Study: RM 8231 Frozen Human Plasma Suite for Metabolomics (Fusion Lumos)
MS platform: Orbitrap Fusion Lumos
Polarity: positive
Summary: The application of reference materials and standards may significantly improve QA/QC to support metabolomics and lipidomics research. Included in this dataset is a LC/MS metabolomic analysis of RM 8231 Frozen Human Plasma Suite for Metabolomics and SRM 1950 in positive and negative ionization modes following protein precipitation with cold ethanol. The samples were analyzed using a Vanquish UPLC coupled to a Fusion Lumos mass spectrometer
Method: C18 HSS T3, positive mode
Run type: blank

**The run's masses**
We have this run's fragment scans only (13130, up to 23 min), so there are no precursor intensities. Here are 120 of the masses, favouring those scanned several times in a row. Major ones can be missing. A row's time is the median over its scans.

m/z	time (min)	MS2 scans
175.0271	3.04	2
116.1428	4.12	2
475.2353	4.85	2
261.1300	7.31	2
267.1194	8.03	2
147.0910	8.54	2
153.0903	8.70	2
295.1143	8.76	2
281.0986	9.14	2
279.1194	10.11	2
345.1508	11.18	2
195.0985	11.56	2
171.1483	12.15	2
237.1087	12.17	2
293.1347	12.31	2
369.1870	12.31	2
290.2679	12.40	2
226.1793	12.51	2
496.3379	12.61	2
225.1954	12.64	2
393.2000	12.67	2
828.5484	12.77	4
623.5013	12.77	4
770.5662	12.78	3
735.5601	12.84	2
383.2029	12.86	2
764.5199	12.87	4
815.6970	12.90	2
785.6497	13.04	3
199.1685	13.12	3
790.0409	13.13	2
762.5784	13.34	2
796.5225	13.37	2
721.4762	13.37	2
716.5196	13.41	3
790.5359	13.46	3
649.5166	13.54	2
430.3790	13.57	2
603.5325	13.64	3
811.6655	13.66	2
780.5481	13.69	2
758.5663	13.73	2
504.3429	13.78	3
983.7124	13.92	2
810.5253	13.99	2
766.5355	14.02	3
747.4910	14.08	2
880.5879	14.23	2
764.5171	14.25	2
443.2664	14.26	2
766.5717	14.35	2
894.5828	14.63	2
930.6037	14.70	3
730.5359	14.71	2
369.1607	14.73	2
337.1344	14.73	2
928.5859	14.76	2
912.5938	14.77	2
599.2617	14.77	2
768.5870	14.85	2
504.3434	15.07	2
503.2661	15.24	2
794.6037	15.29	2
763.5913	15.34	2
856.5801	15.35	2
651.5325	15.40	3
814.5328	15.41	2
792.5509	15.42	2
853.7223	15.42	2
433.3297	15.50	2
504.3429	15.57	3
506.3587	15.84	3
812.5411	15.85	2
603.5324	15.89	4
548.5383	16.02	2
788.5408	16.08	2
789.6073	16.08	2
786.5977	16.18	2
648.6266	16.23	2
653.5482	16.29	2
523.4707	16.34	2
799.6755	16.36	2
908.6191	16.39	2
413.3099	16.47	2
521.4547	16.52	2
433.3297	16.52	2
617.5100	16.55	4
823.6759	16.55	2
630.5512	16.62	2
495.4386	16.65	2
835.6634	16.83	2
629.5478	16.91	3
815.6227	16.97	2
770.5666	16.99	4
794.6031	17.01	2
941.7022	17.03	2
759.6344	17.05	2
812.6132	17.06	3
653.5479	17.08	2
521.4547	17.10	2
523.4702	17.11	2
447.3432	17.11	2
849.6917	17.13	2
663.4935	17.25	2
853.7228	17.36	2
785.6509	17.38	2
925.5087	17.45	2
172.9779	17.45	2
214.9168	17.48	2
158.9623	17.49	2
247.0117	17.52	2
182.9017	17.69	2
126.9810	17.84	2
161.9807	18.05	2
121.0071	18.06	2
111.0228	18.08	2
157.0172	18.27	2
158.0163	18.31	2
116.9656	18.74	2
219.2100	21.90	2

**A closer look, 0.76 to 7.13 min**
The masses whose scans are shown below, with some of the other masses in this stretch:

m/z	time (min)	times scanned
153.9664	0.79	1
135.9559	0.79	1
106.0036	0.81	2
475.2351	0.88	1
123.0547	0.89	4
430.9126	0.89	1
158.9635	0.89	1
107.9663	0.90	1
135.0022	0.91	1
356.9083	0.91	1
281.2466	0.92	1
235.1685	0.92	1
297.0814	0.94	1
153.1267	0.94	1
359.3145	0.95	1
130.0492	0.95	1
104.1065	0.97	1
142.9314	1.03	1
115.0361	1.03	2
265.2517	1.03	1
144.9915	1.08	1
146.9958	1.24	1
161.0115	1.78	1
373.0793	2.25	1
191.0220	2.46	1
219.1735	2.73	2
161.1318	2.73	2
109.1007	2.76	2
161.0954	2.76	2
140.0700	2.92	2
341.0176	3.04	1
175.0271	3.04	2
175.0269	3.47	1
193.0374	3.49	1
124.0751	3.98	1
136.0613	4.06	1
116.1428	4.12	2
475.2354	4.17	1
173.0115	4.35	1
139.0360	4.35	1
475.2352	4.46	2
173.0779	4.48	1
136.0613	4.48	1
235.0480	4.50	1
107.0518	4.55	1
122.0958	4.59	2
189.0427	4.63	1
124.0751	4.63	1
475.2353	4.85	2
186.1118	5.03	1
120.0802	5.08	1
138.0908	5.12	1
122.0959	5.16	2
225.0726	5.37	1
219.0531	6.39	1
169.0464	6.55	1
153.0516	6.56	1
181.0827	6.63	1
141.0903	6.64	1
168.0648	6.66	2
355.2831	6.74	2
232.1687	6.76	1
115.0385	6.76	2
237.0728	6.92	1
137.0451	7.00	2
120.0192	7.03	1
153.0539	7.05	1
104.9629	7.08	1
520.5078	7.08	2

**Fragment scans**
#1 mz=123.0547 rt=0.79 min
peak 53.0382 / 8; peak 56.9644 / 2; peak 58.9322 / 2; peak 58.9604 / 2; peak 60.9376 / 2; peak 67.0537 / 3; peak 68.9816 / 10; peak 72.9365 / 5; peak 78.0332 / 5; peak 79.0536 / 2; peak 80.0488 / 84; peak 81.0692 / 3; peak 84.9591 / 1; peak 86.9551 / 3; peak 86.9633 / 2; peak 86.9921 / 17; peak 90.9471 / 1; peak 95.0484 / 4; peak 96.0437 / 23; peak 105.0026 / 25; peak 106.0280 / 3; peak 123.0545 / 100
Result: Likely Nicotinamide, NC(=O)c1cccnc1 or a close isomer (C6H6N2O, [M+H]+).
Candidates for C6H6N2O [M+H]+, with the chance of each:
  Nicotinamide, NC(=O)c1cccnc1 43%
  other 57%
Peak formulas, by exact mass:
  53.0382: C4H5+
  78.0332: C5H4N+
  80.0488: C5H6N+
  96.0437: C5H6NO+
  123.0545: C6H7N2O+ (precursor)

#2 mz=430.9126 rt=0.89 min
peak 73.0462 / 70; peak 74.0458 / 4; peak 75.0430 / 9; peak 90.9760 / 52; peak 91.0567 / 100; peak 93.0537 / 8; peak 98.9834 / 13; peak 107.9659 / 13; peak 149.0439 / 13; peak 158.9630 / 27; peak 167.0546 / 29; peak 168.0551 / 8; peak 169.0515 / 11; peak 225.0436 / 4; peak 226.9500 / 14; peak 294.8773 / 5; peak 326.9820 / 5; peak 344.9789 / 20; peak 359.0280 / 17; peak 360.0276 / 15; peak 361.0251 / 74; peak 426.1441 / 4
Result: Likely salt cluster ion.

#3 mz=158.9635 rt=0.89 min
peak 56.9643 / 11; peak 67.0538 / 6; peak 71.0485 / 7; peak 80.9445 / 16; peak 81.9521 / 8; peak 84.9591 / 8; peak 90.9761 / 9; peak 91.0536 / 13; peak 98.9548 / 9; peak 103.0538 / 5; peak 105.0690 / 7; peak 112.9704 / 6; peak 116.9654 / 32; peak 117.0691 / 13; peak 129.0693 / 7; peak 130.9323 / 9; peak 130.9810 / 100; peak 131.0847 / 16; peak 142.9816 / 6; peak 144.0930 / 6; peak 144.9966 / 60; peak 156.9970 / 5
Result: No annotation.

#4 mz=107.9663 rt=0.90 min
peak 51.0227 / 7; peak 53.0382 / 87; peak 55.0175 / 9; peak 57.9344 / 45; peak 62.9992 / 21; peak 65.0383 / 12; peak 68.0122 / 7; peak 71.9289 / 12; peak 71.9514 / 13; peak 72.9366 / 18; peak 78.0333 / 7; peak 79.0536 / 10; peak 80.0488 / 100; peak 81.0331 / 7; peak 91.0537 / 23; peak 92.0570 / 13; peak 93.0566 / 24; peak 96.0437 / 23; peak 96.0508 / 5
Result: Unassigned.

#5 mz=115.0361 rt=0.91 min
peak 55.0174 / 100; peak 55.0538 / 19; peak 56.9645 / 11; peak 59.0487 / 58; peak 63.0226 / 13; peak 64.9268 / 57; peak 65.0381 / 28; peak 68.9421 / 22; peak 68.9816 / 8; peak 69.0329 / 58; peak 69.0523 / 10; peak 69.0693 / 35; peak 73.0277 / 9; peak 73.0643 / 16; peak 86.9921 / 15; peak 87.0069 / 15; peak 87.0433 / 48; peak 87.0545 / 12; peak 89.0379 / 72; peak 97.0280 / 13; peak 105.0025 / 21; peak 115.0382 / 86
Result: Ion C5H7O3+, likely [M+H]+ of C5H6O3; structure open.
Peak formulas, by exact mass:
  55.0174: C3H3O+
  59.0487: C3H7O+
  69.0329: C4H5O+
  73.0277: C3H5O2+
  87.0069: C3H3O3+
  87.0433: C4H7O2+
  97.0280: C5H5O2+
  115.0382: C5H7O3+ (precursor)

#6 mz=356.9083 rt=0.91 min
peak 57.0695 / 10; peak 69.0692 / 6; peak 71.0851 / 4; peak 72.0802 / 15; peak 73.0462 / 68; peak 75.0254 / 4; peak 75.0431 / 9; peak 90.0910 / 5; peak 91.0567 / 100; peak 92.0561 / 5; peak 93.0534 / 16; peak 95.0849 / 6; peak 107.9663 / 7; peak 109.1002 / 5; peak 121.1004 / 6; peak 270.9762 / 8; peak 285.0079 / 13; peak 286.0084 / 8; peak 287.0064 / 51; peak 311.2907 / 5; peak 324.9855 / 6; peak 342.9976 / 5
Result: Fragments with one fitting formula: 121.1004 C9H13+, 95.0849 C7H11+, 93.0534 C3H9O3+, 75.0431 C3H7O2+, 72.0802 C4H10N+, 69.0692 C5H9+, 57.0695 C4H9+.

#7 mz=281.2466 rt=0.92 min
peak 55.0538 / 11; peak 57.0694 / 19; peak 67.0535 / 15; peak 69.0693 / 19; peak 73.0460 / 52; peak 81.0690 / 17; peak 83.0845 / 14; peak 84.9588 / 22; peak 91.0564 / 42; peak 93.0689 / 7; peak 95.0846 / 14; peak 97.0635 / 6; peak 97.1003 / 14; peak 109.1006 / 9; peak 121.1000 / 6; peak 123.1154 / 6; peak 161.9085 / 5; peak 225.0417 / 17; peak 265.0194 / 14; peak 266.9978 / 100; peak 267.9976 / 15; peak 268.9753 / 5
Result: Ion formula C18H33O2+; adduct and structure open. Some main peaks are unassigned, so the spectrum may be mixed.

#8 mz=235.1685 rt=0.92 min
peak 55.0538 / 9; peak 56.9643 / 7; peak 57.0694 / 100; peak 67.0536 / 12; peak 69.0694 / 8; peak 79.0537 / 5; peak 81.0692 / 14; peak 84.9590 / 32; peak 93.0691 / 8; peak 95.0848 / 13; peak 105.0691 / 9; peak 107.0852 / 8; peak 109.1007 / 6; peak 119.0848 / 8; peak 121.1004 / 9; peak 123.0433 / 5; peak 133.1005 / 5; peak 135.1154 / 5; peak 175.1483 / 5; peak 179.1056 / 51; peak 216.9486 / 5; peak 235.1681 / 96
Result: [M+H]+ of C15H22O2; a weak lead is 3,5-Ditert-butyl-4-hydroxybenzaldehyde, CC(C)(C)c1cc(C=O)cc(C(C)(C)C)c1O or something close to it.
Candidates for C15H22O2 [M+H]+, with the chance of each:
  3,5-Ditert-butyl-4-hydroxybenzaldehyde, CC(C)(C)c1cc(C=O)cc(C(C)(C)C)c1O 36%
  3,5-Di-tert-butylsalicylaldehyde, CC(C)(C)c1cc(C=O)c(O)c(C(C)(C)C)c1 12%
  other 52%
Peak formulas, by exact mass:
  55.0538: C4H7+
  57.0694: C4H9+
  67.0536: C5H7+
  69.0694: C5H9+
  79.0537: C6H7+
  81.0692: C6H9+
  93.0691: C7H9+
  95.0848: C7H11+
  105.0691: C8H9+
  107.0852: C8H11+
  109.1007: C8H13+
  119.0848: C9H11+
  121.1004: C9H13+
  123.0433: C7H7O2+
  133.1005: C10H13+
  135.1154: C10H15+
  179.1056: C11H15O2+
  235.1681: C15H23O2+ (precursor)

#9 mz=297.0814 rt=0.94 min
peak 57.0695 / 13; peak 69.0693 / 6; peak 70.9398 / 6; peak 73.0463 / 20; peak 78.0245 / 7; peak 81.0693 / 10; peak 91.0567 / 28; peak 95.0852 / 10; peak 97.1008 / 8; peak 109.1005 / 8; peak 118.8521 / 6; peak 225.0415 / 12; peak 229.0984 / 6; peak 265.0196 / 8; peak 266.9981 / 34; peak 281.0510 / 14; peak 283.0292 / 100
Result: Fragments with one fitting formula: 95.0852 C7H11+, 81.0693 C6H9+, 69.0693 C5H9+, 57.0695 C4H9+.

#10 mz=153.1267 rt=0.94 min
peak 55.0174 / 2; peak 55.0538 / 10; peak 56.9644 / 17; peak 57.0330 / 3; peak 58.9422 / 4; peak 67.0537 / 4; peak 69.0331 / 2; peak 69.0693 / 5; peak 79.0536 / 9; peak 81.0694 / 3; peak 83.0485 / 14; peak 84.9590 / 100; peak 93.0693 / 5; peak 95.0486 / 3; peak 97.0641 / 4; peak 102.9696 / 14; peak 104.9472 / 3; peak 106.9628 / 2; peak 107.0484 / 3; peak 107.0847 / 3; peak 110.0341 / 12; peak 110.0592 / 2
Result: Ion C10H17O+, likely [M+H]+ of C10H16O; structure open. Some main peaks are unassigned, so the spectrum may be mixed.

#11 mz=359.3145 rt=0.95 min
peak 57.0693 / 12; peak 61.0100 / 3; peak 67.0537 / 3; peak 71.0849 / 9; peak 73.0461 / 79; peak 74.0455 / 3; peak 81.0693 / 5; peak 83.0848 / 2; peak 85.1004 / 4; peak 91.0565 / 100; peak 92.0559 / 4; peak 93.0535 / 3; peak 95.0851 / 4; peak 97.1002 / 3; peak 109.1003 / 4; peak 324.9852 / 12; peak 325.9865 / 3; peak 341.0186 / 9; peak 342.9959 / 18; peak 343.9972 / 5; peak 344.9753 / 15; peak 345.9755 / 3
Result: Ion formula C21H43O4+; adduct and structure open. Some main peaks are unassigned, so the spectrum may be mixed.

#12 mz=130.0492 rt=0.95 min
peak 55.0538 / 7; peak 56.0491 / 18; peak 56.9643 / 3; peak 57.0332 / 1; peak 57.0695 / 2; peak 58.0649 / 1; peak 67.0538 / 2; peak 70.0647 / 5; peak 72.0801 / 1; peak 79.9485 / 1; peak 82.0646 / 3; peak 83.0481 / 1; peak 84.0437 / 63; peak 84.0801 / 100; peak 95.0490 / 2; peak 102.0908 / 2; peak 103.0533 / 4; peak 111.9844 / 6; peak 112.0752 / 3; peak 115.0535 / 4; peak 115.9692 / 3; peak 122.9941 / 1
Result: Ion C5H8NO3+, likely [M+H]+ of C5H7NO3; structure open.

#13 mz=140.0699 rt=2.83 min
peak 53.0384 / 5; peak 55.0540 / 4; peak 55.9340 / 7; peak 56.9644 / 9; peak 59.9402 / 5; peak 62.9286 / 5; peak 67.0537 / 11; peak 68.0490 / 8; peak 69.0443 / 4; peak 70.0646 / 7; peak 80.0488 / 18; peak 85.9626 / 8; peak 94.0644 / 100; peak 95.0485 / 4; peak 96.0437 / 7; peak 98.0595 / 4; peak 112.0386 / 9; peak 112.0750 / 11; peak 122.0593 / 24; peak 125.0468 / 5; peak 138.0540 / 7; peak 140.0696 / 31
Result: Ion formula C7H10NO2+; adduct and structure open.
Candidates, with the chance of each:
  deferiprone, Cc1c(O)c(=O)ccn1C as [M+H]+ 7%
  5-(hydroxymethyl)-1-methylpyrrole-2-carbaldehyde, Cn1c(C=O)ccc1CO as [M+H]+ 6%
  1,4-dimethylpyridin-1-ium-2,3-diol, Cc1cc[n+](C)c(O)c1O as [M+H]+ 3%
  other 84%
Peak formulas, by exact mass:
  53.0384: C4H5+
  55.0540: C4H7+
  67.0537: C5H7+
  68.0490: C4H6N+
  70.0646: C4H8N+
  80.0488: C5H6N+
  94.0644: C6H8N+
  95.0485: C6H7O+
  96.0437: C5H6NO+
  112.0386: C5H6NO2+
  112.0750: C6H10NO+
  122.0593: C7H8NO+
  140.0696: C7H10NO2+ (precursor)

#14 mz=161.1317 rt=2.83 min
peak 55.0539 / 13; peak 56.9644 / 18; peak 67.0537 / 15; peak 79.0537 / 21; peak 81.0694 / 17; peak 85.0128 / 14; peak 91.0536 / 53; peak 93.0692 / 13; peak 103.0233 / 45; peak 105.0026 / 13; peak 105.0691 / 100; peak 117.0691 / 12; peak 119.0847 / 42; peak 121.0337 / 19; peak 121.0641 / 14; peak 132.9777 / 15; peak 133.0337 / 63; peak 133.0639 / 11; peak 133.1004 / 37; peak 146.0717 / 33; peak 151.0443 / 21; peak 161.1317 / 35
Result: Ion formula C12H17+; adduct and structure open.
Peak formulas, by exact mass:
  55.0539: C4H7+
  67.0537: C5H7+
  79.0537: C6H7+
  81.0694: C6H9+
  91.0536: C7H7+
  93.0692: C7H9+
  105.0691: C8H9+
  117.0691: C9H9+
  119.0847: C9H11+
  133.1004: C10H13+
  161.1317: C12H17+ (precursor)

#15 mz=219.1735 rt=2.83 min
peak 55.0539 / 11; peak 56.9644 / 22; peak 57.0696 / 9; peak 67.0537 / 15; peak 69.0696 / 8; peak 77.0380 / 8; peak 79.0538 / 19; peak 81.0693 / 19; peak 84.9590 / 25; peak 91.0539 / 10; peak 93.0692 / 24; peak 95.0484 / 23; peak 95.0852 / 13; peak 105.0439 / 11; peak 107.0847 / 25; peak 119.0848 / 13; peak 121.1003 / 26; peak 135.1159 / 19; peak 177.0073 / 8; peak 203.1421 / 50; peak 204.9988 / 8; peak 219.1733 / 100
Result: Ion formula C15H23O+; adduct and structure open.
Candidates for C15H24O2 [M+H-H2O]+, with the chance of each:
  3,5-Di-tert-butyl-4-hydroxybenzyl alcohol, CC(C)(C)c1cc(CO)cc(C(C)(C)C)c1O 28%
  other 72%
Peak formulas, by exact mass:
  55.0539: C4H7+
  57.0696: C4H9+
  67.0537: C5H7+
  69.0696: C5H9+
  77.0380: C6H5+
  79.0538: C6H7+
  81.0693: C6H9+
  91.0539: C7H7+
  93.0692: C7H9+
  95.0484: C6H7O+
  95.0852: C7H11+
  107.0847: C8H11+
  119.0848: C9H11+
  121.1003: C9H13+
  135.1159: C10H15+
  203.1421: C14H19O+
  219.1733: C15H23O+ (precursor)

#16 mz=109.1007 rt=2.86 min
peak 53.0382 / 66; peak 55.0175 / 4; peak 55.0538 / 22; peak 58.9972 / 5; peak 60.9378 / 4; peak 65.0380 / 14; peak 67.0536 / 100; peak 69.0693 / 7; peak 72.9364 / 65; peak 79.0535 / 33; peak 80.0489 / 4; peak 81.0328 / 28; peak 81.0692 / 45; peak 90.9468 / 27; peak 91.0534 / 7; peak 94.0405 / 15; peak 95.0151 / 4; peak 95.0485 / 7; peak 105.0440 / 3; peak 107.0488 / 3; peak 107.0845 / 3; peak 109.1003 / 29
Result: Ion formula C8H13+; adduct and structure open.
Peak formulas, by exact mass:
  53.0382: C4H5+
  55.0538: C4H7+
  65.0380: C5H5+
  67.0536: C5H7+
  69.0693: C5H9+
  79.0535: C6H7+
  81.0692: C6H9+
  109.1003: C8H13+ (precursor)

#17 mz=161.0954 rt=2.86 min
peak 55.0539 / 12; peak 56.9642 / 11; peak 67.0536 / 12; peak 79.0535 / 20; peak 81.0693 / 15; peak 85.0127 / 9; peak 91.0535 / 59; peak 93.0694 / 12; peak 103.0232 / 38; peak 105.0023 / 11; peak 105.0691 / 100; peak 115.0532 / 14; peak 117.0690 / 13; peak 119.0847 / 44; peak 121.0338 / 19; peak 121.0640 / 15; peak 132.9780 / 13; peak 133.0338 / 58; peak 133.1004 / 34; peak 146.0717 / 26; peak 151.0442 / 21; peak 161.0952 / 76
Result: Ion formula C11H13O+; adduct and structure open.
Peak formulas, by exact mass:
  55.0539: C4H7+
  67.0536: C5H7+
  79.0535: C6H7+
  81.0693: C6H9+
  91.0535: C7H7+
  93.0694: C7H9+
  105.0691: C8H9+
  115.0532: C9H7+
  117.0690: C9H9+
  119.0847: C9H11+
  121.0640: C8H9O+
  133.1004: C10H13+
  146.0717: C10H10O+•
  161.0952: C11H13O+ (precursor)

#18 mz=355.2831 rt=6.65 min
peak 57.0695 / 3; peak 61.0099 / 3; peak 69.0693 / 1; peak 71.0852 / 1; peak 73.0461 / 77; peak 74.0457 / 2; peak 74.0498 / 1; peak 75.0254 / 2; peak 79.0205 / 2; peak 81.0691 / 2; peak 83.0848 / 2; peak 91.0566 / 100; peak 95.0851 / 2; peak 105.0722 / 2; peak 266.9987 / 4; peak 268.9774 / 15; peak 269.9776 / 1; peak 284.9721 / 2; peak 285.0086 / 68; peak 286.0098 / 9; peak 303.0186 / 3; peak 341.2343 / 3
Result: Likely siloxane background ion.

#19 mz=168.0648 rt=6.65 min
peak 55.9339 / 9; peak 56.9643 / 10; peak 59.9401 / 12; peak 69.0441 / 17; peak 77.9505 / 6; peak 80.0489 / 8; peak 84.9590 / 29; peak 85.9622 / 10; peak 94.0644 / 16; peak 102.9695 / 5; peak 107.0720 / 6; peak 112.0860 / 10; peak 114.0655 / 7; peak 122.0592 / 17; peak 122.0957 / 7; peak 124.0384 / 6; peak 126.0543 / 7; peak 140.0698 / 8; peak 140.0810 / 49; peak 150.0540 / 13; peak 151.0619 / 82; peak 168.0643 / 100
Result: Ion formula C8H10NO3+; adduct and structure open.

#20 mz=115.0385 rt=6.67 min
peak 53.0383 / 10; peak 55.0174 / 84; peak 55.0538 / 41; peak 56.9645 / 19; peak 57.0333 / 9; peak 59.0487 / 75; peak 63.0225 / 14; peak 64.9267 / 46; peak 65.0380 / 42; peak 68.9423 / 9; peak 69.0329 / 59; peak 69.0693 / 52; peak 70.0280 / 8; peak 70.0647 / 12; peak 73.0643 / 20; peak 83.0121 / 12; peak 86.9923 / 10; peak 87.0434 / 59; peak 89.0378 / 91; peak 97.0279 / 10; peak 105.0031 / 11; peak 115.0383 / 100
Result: Mass differences fit CO to 87.0434, CH4O to 83.0121, CH2O2 to 69.0329, C2H4O2 to 55.0174. Fragments with one fitting formula: 97.0279 C5H5O2+, 87.0434 C4H7O2+, 83.0121 C4H3O2+, 70.0280 C3H4NO+, 69.0329 C4H5O+, 65.0380 C5H5+, 63.0225 C5H3+, 59.0487 C3H7O+, 57.0333 C3H5O+, 55.0538 C4H7+, 55.0174 C3H3O+, 53.0383 C4H5+.

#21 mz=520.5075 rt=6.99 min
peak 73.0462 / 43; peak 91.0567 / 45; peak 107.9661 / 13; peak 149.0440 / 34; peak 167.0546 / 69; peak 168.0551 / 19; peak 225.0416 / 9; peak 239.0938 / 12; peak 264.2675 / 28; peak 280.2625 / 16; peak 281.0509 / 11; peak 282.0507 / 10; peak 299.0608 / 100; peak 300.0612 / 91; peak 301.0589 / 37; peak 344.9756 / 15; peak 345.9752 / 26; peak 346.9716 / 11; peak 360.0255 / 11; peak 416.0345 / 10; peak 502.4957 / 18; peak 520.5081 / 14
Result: Mass differences fit H2O to 502.4957.

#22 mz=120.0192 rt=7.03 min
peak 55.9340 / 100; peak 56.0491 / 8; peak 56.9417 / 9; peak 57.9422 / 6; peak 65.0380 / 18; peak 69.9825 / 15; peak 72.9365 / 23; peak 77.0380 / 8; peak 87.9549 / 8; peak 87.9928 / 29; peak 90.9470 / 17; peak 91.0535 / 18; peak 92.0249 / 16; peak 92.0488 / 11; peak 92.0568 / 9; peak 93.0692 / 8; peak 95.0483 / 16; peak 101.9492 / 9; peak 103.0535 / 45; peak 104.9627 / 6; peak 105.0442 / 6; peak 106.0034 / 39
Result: Mass differences fit CO to 92.0249, CH4O to 87.9928. Fragments with one fitting formula: 65.0380 C5H5+, 56.0491 C3H6N+.

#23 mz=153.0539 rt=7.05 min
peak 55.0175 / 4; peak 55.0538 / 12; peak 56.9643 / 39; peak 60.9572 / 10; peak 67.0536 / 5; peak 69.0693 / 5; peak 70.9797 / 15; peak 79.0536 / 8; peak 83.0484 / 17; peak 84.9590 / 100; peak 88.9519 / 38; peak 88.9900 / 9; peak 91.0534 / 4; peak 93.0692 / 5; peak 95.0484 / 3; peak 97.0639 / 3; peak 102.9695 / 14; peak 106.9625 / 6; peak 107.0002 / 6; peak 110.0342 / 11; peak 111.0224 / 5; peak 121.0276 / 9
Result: Ion formula probably C8H9O3+. Some main peaks are unassigned, so the spectrum may be mixed.

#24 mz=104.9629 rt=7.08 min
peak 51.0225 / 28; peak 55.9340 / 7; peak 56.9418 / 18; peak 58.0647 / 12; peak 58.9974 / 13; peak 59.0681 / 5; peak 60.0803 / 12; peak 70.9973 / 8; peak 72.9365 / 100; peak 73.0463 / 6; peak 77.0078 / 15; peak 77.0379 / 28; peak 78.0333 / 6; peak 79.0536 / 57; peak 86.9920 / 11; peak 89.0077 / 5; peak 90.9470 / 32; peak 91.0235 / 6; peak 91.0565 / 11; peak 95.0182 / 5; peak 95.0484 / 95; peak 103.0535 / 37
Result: Mass differences fit CH4O to 72.9365.

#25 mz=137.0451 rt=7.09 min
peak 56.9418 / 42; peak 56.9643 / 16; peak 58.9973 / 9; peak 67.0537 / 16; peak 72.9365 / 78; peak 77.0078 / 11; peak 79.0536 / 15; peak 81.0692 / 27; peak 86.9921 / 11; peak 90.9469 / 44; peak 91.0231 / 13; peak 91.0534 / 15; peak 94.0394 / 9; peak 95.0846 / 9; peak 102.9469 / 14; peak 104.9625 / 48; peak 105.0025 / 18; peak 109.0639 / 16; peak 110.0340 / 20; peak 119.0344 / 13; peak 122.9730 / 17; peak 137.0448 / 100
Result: Ion formula C5H5N4O+; adduct and structure open. Some main peaks are unassigned, so the spectrum may be mixed.

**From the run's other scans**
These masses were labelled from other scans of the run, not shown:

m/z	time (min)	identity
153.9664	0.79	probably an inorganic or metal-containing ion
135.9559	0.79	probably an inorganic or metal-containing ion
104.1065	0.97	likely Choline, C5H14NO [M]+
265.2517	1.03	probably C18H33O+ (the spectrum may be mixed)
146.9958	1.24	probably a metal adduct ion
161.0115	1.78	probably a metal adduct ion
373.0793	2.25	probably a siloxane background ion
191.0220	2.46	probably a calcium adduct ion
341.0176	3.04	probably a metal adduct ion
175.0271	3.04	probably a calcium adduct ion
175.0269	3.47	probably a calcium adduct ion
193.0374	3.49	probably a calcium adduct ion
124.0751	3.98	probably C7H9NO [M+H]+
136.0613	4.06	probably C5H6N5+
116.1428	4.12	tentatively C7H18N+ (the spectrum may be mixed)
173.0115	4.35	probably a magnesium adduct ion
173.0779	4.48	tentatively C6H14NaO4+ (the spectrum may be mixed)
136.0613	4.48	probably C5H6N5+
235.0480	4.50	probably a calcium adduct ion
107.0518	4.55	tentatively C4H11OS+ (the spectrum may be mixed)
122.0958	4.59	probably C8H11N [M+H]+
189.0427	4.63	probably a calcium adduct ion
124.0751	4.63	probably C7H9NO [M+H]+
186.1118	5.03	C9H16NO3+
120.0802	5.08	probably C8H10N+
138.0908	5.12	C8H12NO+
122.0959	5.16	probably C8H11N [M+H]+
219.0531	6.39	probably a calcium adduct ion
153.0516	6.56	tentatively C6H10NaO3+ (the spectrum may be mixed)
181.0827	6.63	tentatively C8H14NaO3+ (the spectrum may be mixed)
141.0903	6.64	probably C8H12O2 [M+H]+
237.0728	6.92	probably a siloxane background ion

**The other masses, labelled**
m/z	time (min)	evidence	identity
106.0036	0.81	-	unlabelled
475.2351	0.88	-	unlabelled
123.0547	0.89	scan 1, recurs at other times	likely Nicotinamide or an isomer, C6H6N2O [M+H]+ (perhaps background, or a peak's tail)
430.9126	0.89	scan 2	probably a salt cluster ion
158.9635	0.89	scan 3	unlabelled
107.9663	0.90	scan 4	unlabelled
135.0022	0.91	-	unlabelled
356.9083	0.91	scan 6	unlabelled
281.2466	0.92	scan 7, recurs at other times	probably C18H33O2+ (the spectrum may be mixed) (perhaps background, or a peak's tail)
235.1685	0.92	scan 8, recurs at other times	tentatively 3,5-Ditert-butyl-4-hydroxybenzaldehyde or an isomer, C15H22O2 [M+H]+, usually a lab contaminant (perhaps background, or a peak's tail)
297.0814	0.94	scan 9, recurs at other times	unlabelled (perhaps background, or a peak's tail)
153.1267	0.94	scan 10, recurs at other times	probably C10H16O [M+H]+ (the spectrum may be mixed) (perhaps background, or a peak's tail)
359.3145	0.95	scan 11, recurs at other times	probably C21H43O4+ (the spectrum may be mixed) (perhaps background, or a peak's tail)
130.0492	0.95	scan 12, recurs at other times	probably C5H7NO3 [M+H]+ (perhaps background, or a peak's tail)
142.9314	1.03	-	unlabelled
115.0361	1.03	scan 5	probably C5H6O3 [M+H]+
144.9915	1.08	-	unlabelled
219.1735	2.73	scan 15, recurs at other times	C15H23O+ (perhaps background, or a peak's tail)
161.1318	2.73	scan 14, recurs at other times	C12H17+ (perhaps background, or a peak's tail)
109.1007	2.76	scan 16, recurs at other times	C8H13+ (perhaps background, or a peak's tail)
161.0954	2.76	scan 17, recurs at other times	C11H13O+ (perhaps background, or a peak's tail)
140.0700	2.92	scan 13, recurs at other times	C7H10NO2+ (perhaps background, or a peak's tail)
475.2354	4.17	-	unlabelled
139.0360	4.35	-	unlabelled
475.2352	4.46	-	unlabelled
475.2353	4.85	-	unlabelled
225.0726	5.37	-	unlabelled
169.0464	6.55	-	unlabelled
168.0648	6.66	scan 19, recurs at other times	probably C8H10NO3+ (perhaps background, or a peak's tail)
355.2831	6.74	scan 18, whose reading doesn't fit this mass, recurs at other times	unlabelled (perhaps background, or a peak's tail)
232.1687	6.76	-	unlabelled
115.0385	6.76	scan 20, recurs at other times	unlabelled (perhaps background, or a peak's tail)
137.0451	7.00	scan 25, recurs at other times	probably C5H5N4O+ (the spectrum may be mixed) (perhaps background, or a peak's tail)
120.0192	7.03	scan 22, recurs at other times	unlabelled (perhaps background, or a peak's tail)
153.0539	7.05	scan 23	tentatively C8H9O3+ (the spectrum may be mixed)
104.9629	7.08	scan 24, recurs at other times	unlabelled (perhaps background, or a peak's tail)
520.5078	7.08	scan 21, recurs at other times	unlabelled (perhaps background, or a peak's tail)